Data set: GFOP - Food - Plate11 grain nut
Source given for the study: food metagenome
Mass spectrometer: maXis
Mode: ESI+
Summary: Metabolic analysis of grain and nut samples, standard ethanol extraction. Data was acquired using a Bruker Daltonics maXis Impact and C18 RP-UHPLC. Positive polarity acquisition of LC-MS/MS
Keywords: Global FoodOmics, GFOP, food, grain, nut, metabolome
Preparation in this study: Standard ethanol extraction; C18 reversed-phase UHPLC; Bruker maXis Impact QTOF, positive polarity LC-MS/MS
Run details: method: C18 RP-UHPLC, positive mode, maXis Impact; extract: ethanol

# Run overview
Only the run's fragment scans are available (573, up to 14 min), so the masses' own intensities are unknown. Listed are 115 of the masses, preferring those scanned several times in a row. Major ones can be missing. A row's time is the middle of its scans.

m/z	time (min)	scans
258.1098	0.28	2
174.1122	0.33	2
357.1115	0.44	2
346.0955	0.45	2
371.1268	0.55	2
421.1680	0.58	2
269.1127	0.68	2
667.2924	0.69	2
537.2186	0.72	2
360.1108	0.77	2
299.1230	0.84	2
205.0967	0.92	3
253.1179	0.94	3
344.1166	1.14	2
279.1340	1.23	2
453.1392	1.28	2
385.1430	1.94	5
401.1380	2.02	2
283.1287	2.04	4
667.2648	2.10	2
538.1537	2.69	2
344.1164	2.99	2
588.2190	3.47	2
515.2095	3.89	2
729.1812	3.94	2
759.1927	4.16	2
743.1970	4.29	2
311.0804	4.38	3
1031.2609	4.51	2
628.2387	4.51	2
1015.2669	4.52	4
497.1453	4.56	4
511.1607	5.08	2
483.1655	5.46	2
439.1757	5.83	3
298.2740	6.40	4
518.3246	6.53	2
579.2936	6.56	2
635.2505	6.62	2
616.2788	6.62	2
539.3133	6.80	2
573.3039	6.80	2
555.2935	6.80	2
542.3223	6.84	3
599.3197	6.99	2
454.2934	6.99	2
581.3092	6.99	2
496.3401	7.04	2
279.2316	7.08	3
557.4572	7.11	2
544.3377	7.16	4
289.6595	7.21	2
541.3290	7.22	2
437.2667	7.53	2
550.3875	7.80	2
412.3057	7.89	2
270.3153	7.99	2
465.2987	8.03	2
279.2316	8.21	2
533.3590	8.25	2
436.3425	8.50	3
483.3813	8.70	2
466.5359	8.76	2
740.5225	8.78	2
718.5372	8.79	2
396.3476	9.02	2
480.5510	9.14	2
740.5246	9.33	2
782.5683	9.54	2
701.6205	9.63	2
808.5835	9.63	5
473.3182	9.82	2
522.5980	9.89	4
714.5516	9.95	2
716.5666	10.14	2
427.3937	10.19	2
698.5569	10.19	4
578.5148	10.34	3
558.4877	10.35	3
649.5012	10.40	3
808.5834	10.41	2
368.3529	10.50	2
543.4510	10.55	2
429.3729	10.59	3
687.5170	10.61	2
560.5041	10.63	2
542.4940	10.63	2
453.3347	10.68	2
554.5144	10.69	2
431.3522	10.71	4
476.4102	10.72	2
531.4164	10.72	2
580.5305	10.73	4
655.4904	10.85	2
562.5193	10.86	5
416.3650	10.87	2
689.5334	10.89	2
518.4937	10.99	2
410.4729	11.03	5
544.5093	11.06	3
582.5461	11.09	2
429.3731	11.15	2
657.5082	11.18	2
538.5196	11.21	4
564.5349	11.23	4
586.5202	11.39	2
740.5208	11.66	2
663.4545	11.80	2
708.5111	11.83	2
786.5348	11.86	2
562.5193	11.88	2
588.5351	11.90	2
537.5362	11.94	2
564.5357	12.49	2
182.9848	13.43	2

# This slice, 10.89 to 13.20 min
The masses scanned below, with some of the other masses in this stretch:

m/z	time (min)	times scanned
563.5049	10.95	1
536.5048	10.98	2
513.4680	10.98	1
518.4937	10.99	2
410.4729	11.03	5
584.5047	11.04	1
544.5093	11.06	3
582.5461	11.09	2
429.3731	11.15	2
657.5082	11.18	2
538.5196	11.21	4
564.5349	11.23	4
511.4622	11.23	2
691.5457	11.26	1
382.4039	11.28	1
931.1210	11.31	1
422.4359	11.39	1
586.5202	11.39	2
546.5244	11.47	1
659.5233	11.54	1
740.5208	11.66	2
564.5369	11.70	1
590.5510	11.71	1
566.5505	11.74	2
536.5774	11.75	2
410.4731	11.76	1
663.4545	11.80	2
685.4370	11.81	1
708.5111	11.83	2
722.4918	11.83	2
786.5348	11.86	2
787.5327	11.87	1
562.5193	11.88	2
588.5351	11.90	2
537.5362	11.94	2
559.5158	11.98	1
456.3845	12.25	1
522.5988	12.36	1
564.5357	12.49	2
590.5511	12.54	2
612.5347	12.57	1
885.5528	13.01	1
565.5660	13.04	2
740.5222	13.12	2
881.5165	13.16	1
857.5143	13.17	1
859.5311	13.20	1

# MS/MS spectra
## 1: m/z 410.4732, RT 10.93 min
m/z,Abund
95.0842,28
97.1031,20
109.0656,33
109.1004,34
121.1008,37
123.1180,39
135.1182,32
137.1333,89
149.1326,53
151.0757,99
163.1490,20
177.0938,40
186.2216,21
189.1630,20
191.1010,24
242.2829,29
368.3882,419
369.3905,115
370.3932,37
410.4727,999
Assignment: Best ion formula, uncertain: C28H60N+. This scan alone may not settle the call.

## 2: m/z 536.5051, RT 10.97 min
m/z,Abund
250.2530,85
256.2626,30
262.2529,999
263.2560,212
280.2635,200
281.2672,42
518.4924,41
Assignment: A weak lead: Cer 34:2;O2, C34H65NO3, [M+H]+.
Peaks: 518.4924 C34H64NO2+ (loss of H2O); 280.2635 C18H34NO+; 262.2529 C18H32N+; 250.2530 C17H32N+

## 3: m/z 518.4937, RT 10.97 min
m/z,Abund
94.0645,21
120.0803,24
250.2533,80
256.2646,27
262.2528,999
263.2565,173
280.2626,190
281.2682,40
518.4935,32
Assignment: Comes out with scan 2, and the two masses fit one molecule, C34H65NO3, as [M+H]+ there and [M+H-H2O]+ here. So this ion is probably C34H64NO2+.
Peaks: 518.4935 C34H64NO2+ (precursor); 280.2626 C18H34NO+; 262.2528 C18H32N+; 250.2533 C17H32N+

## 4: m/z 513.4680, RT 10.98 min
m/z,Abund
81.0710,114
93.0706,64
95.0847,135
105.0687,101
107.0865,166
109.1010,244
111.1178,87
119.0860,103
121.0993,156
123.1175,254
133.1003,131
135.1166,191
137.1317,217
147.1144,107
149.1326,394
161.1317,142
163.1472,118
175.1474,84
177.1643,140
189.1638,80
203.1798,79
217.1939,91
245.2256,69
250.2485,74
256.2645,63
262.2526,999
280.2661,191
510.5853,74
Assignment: Low-mass fragments fit 163.1472 C12H19+, 161.1317 C12H17+, 149.1326 C11H17+, 137.1317 C10H17+, 135.1166 C10H15+, 133.1003 C10H13+, 119.0860 C9H11+, 109.1010 C8H13+, 95.0847 C7H11+.

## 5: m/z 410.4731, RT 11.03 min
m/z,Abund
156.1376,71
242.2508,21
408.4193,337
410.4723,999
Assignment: Best ion formula, uncertain: C28H60N+. This scan alone may not settle the call.

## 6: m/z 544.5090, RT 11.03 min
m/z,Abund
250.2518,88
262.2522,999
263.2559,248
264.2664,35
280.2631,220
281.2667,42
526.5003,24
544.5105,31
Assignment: A weak lead: Cer 36:3;O2, C36H67NO3, [M+H-H2O]+.
Peaks: 544.5105 C36H66NO2+ (precursor); 280.2631 C18H34NO+; 262.2522 C18H32N+; 250.2518 C17H32N+

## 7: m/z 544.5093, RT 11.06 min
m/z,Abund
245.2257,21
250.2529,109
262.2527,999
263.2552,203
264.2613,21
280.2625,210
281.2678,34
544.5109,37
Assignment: A weak lead: Cer 36:3;O2, C36H67NO3, [M+H-H2O]+.
Peaks: 544.5109 C36H66NO2+ (precursor); 280.2625 C18H34NO+; 262.2527 C18H32N+; 250.2529 C17H32N+

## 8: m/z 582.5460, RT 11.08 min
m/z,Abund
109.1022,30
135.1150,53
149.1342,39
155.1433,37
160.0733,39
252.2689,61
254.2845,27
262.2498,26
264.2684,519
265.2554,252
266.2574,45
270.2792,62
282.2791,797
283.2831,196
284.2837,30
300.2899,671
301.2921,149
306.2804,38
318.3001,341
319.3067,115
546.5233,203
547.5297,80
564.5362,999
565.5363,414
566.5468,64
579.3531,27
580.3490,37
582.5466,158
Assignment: Composition C36H72NO4+; not identified further.
Peaks: 582.5466 C36H72NO4+ (precursor); 564.5362 C36H70NO3+ (loss of H2O); 546.5233 C36H68NO2+ (loss of 2 H2O); 318.3001 C18H40NO3+; 300.2899 C18H38NO2+; 282.2791 C18H36NO+; 270.2792 C17H36NO+; 264.2684 C18H34N+; 252.2689 C17H34N+

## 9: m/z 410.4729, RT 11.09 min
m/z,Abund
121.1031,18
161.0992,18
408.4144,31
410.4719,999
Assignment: Best ion formula, uncertain: C28H60N+. This scan alone may not settle the call.

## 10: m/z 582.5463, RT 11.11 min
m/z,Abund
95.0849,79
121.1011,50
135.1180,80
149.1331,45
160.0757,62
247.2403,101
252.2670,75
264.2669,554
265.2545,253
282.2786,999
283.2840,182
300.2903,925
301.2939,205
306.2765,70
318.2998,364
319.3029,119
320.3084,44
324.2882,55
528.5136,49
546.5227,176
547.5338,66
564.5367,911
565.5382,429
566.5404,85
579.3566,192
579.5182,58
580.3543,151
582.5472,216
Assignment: Composition C36H72NO4+; not identified further. This scan alone may not settle the call.
Peaks: 582.5472 C36H72NO4+ (precursor); 564.5367 C36H70NO3+ (loss of H2O); 546.5227 C36H68NO2+ (loss of 2 H2O); 528.5136 C36H66NO+ (loss of 3 H2O); 324.2882 C20H38NO2+; 318.2998 C18H40NO3+; 300.2903 C18H38NO2+; 282.2786 C18H36NO+; 264.2669 C18H34N+; 149.1331 C11H17+; 121.1011 C9H13+; 95.0849 C7H11+

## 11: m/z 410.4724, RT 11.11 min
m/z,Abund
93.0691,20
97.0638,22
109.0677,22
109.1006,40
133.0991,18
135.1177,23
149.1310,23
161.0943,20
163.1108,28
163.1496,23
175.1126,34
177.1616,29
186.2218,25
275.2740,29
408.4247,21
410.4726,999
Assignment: Best ion formula, uncertain: C28H60N+.

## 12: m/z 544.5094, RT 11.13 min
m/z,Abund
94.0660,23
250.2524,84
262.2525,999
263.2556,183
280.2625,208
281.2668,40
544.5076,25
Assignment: A weak lead: Cer 36:3;O2, C36H67NO3, [M+H-H2O]+.
Peaks: 544.5076 C36H66NO2+ (precursor); 280.2625 C18H34NO+; 262.2525 C18H32N+; 250.2524 C17H32N+

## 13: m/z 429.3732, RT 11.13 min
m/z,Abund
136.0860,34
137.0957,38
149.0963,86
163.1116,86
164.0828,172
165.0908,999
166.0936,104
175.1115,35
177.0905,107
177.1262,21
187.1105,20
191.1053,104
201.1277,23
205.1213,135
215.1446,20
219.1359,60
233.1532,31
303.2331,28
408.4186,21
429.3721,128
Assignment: C29H49O2+; most likely C29H48O2 as [M+H]+. No structure assigned. Likely class: Prenol lipids.
Peaks: 429.3721 C29H49O2+ (precursor); 205.1213 C13H17O2+; 177.0905 C11H13O2+; 165.0908 C10H13O2+; 164.0828 C10H12O2+•; 163.1116 C11H15O+; 149.0963 C10H13O+

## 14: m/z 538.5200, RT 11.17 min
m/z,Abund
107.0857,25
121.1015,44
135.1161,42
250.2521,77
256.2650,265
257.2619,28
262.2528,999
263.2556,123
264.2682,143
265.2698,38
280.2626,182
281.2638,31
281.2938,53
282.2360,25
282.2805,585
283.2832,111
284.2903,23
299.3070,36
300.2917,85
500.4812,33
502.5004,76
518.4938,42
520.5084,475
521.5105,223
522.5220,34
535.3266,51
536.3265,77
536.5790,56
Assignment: C34H68NO3+; most likely C34H67NO3 as [M+H]+. No structure assigned.
Peaks: 520.5084 C34H66NO2+ (loss of H2O); 280.2626 C18H34NO+; 264.2682 C18H34N+; 262.2528 C18H32N+; 250.2521 C17H32N+; 135.1161 C10H15+; 121.1015 C9H13+

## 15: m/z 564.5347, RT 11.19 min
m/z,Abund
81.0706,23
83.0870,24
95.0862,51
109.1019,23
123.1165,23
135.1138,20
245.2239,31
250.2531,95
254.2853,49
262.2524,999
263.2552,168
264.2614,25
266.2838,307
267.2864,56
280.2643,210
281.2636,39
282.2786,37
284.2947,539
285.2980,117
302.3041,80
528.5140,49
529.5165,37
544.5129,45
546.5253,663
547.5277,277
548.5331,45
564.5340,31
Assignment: C36H70NO3+; most likely C36H69NO3 as [M+H]+. No structure assigned.
Peaks: 564.5340 C36H70NO3+ (precursor); 546.5253 C36H68NO2+ (loss of H2O); 528.5140 C36H66NO+ (loss of 2 H2O); 302.3041 C18H40NO2+; 284.2947 C18H38NO+; 280.2643 C18H34NO+; 266.2838 C18H36N+; 262.2524 C18H32N+; 250.2531 C17H32N+; 95.0862 C7H11+

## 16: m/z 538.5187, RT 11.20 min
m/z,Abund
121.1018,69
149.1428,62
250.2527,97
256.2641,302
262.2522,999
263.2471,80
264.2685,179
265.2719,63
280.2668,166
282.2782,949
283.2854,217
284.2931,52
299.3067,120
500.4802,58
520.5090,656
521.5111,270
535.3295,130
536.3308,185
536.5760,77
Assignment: C34H68NO3+; most likely C34H67NO3 as [M+H]+. No structure assigned.
Peaks: 520.5090 C34H66NO2+ (loss of H2O); 284.2931 C18H38NO+; 282.2782 C18H36NO+; 264.2685 C18H34N+; 262.2522 C18H32N+; 256.2641 C16H34NO+; 250.2527 C17H32N+; 121.1018 C9H13+

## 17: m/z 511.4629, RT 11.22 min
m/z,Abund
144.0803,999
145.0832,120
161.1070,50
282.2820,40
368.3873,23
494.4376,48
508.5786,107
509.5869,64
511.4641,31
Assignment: C34H58N2O, seen as [M+H]+. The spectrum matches tryptamine-C24:0, C(CCCCCCCCCCCCC)CCCCCCCCCC(=O)NCCc1c[nH]c2ccccc12 (MSI level 2). Branching and double-bond position are not determined by this spectrum.
Peaks: 511.4641 C34H59N2O+ (precursor); 494.4376 C34H56NO+ (loss of NH3); 368.3873 C24H50NO+; 161.1070 C10H13N2+; 144.0803 C10H10N+

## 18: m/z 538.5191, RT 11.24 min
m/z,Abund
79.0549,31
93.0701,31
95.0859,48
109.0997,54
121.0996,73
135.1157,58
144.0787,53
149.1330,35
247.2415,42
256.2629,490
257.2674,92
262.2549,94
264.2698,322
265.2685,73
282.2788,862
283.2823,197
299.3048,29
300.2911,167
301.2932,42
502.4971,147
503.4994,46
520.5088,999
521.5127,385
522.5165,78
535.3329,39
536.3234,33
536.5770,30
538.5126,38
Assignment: The fragments point to ceramide: Cer 18:1;O2/16:0, C34H67NO3, [M+H]+.
Peaks: 538.5126 C34H68NO3+ (precursor); 520.5088 C34H66NO2+ (loss of H2O); 502.4971 C34H64NO+ (loss of 2 H2O); 282.2788 C18H36NO+; 256.2629 C16H34NO+; 247.2415 C18H31+; 135.1157 C10H15+; 95.0859 C7H11+

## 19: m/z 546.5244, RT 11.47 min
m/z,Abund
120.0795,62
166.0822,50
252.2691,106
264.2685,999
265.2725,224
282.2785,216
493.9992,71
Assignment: Level 3: Cer 18:1;O2/18:1 | C36H69NO3 | [M+H-H2O]+. Double-bond positions are not determined.
Peaks: 282.2785 C18H36NO+; 264.2685 C18H34N+; 252.2691 C17H34N+

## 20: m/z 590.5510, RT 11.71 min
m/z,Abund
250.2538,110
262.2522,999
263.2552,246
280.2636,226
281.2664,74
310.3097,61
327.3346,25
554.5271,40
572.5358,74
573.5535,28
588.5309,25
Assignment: A weak lead: Cer 38:3;O2, C38H71NO3, [M+H]+.
Peaks: 554.5271 C38H68NO+ (loss of 2 H2O); 310.3097 C20H40NO+; 280.2636 C18H34NO+; 262.2522 C18H32N+; 250.2538 C17H32N+

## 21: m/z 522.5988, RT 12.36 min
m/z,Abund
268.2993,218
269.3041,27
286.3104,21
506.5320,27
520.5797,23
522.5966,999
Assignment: Composition C36H76N+; not identified further. Likely class: Organonitrogen compounds.
Peaks: 522.5966 C36H76N+ (precursor); 268.2993 C18H38N+

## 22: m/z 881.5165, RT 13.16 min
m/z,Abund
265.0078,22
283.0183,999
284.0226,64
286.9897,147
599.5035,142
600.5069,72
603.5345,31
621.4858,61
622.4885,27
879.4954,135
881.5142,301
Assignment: C45H79NaO13P+; most likely C45H79O13P as [M+Na]+. No structure assigned.
Peaks: 881.5142 C45H79NaO13P+ (precursor); 599.5035 C39H67O4+; 283.0183 C6H13NaO9P+

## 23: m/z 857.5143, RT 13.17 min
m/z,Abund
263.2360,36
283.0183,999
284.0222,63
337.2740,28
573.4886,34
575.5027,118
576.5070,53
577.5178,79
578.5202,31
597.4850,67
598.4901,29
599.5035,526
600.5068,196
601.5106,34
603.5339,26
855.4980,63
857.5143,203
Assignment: [M+Na]+ of PI 34:2, C43H79O13P.
Peaks: 857.5143 C43H79NaO13P+ (precursor); 599.5035 C39H67O4+; 283.0183 C6H13NaO9P+

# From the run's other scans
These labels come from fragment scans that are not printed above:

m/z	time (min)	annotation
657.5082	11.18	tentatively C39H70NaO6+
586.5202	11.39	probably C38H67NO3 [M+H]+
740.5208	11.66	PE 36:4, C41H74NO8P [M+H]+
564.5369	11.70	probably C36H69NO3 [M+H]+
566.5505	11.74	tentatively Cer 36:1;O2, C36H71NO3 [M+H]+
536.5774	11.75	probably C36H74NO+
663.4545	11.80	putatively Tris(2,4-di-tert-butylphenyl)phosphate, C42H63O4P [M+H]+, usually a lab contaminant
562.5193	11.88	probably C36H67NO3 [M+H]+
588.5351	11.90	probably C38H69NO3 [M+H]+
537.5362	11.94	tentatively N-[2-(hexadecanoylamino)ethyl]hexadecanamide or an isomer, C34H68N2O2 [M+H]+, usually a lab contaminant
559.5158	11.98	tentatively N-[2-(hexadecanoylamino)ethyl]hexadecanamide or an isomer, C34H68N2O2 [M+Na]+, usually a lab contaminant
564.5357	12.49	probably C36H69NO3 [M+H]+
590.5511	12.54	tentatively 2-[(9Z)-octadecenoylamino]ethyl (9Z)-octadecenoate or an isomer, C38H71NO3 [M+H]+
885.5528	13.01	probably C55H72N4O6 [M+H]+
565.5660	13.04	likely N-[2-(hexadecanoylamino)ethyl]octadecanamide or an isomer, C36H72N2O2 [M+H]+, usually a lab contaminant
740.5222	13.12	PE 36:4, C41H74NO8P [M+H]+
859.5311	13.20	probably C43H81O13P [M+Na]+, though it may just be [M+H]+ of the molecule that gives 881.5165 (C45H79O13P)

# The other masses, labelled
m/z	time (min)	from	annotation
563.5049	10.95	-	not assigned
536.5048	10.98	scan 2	tentatively Cer 34:2;O2, C34H65NO3 [M+H]+
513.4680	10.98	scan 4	not assigned
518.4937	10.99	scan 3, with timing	probably [M+H-H2O]+ of the molecule that gives 536.5048 (tentatively Cer 34:2;O2)
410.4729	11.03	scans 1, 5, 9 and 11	tentatively C28H60N+
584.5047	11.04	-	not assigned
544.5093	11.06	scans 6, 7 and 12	tentatively Cer 36:3;O2, C36H67NO3 [M+H-H2O]+
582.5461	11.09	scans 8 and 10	C36H72NO4+
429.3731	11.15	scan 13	probably C29H48O2 [M+H]+
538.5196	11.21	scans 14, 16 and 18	Cer 18:1;O2/16:0, C34H67NO3 [M+H]+
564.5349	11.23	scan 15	probably C36H69NO3 [M+H]+
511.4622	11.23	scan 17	putatively tryptamine-C24:0 or an isomer, C34H58N2O [M+H]+
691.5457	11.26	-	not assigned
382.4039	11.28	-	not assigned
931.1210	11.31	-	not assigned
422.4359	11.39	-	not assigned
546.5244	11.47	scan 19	Cer 18:1;O2/18:1, C36H69NO3 [M+H-H2O]+
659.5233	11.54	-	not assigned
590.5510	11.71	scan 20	tentatively Cer 38:3;O2, C38H71NO3 [M+H]+
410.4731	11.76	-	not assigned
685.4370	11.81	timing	probably [M+Na]+ of the molecule that gives 663.4545 (putatively Tris(2,4-di-tert-butylphenyl)phosphate), usually a lab contaminant
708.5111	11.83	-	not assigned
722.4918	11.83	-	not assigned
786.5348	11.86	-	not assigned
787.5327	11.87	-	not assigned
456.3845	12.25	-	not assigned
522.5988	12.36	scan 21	C36H76N+
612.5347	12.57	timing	probably [M+Na]+ of the molecule that gives 590.5511 (C38H71NO3)
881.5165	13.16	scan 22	probably C45H79O13P [M+Na]+
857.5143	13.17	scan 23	PI 34:2, C43H79O13P [M+Na]+

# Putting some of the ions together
- At 10.98 min, 2 masses probably come from one molecule, tentatively Cer 34:2;O2 (C34H65NO3): 536.5048 [M+H]+ and 518.4937 [M+H-H2O]+.
- At 11.80 min, 2 masses probably come from one molecule, putatively Tris(2,4-di-tert-butylphenyl)phosphate (C42H63O4P), usually a lab contaminant: 663.4545 [M+H]+ and 685.4370 [M+Na]+.
- At 12.54 min, 2 masses probably come from one molecule, tentatively 2-[(9Z)-octadecenoylamino]ethyl (9Z)-octadecenoate or an isomer (C38H71NO3): 590.5511 [M+H]+ and 612.5347 [M+Na]+.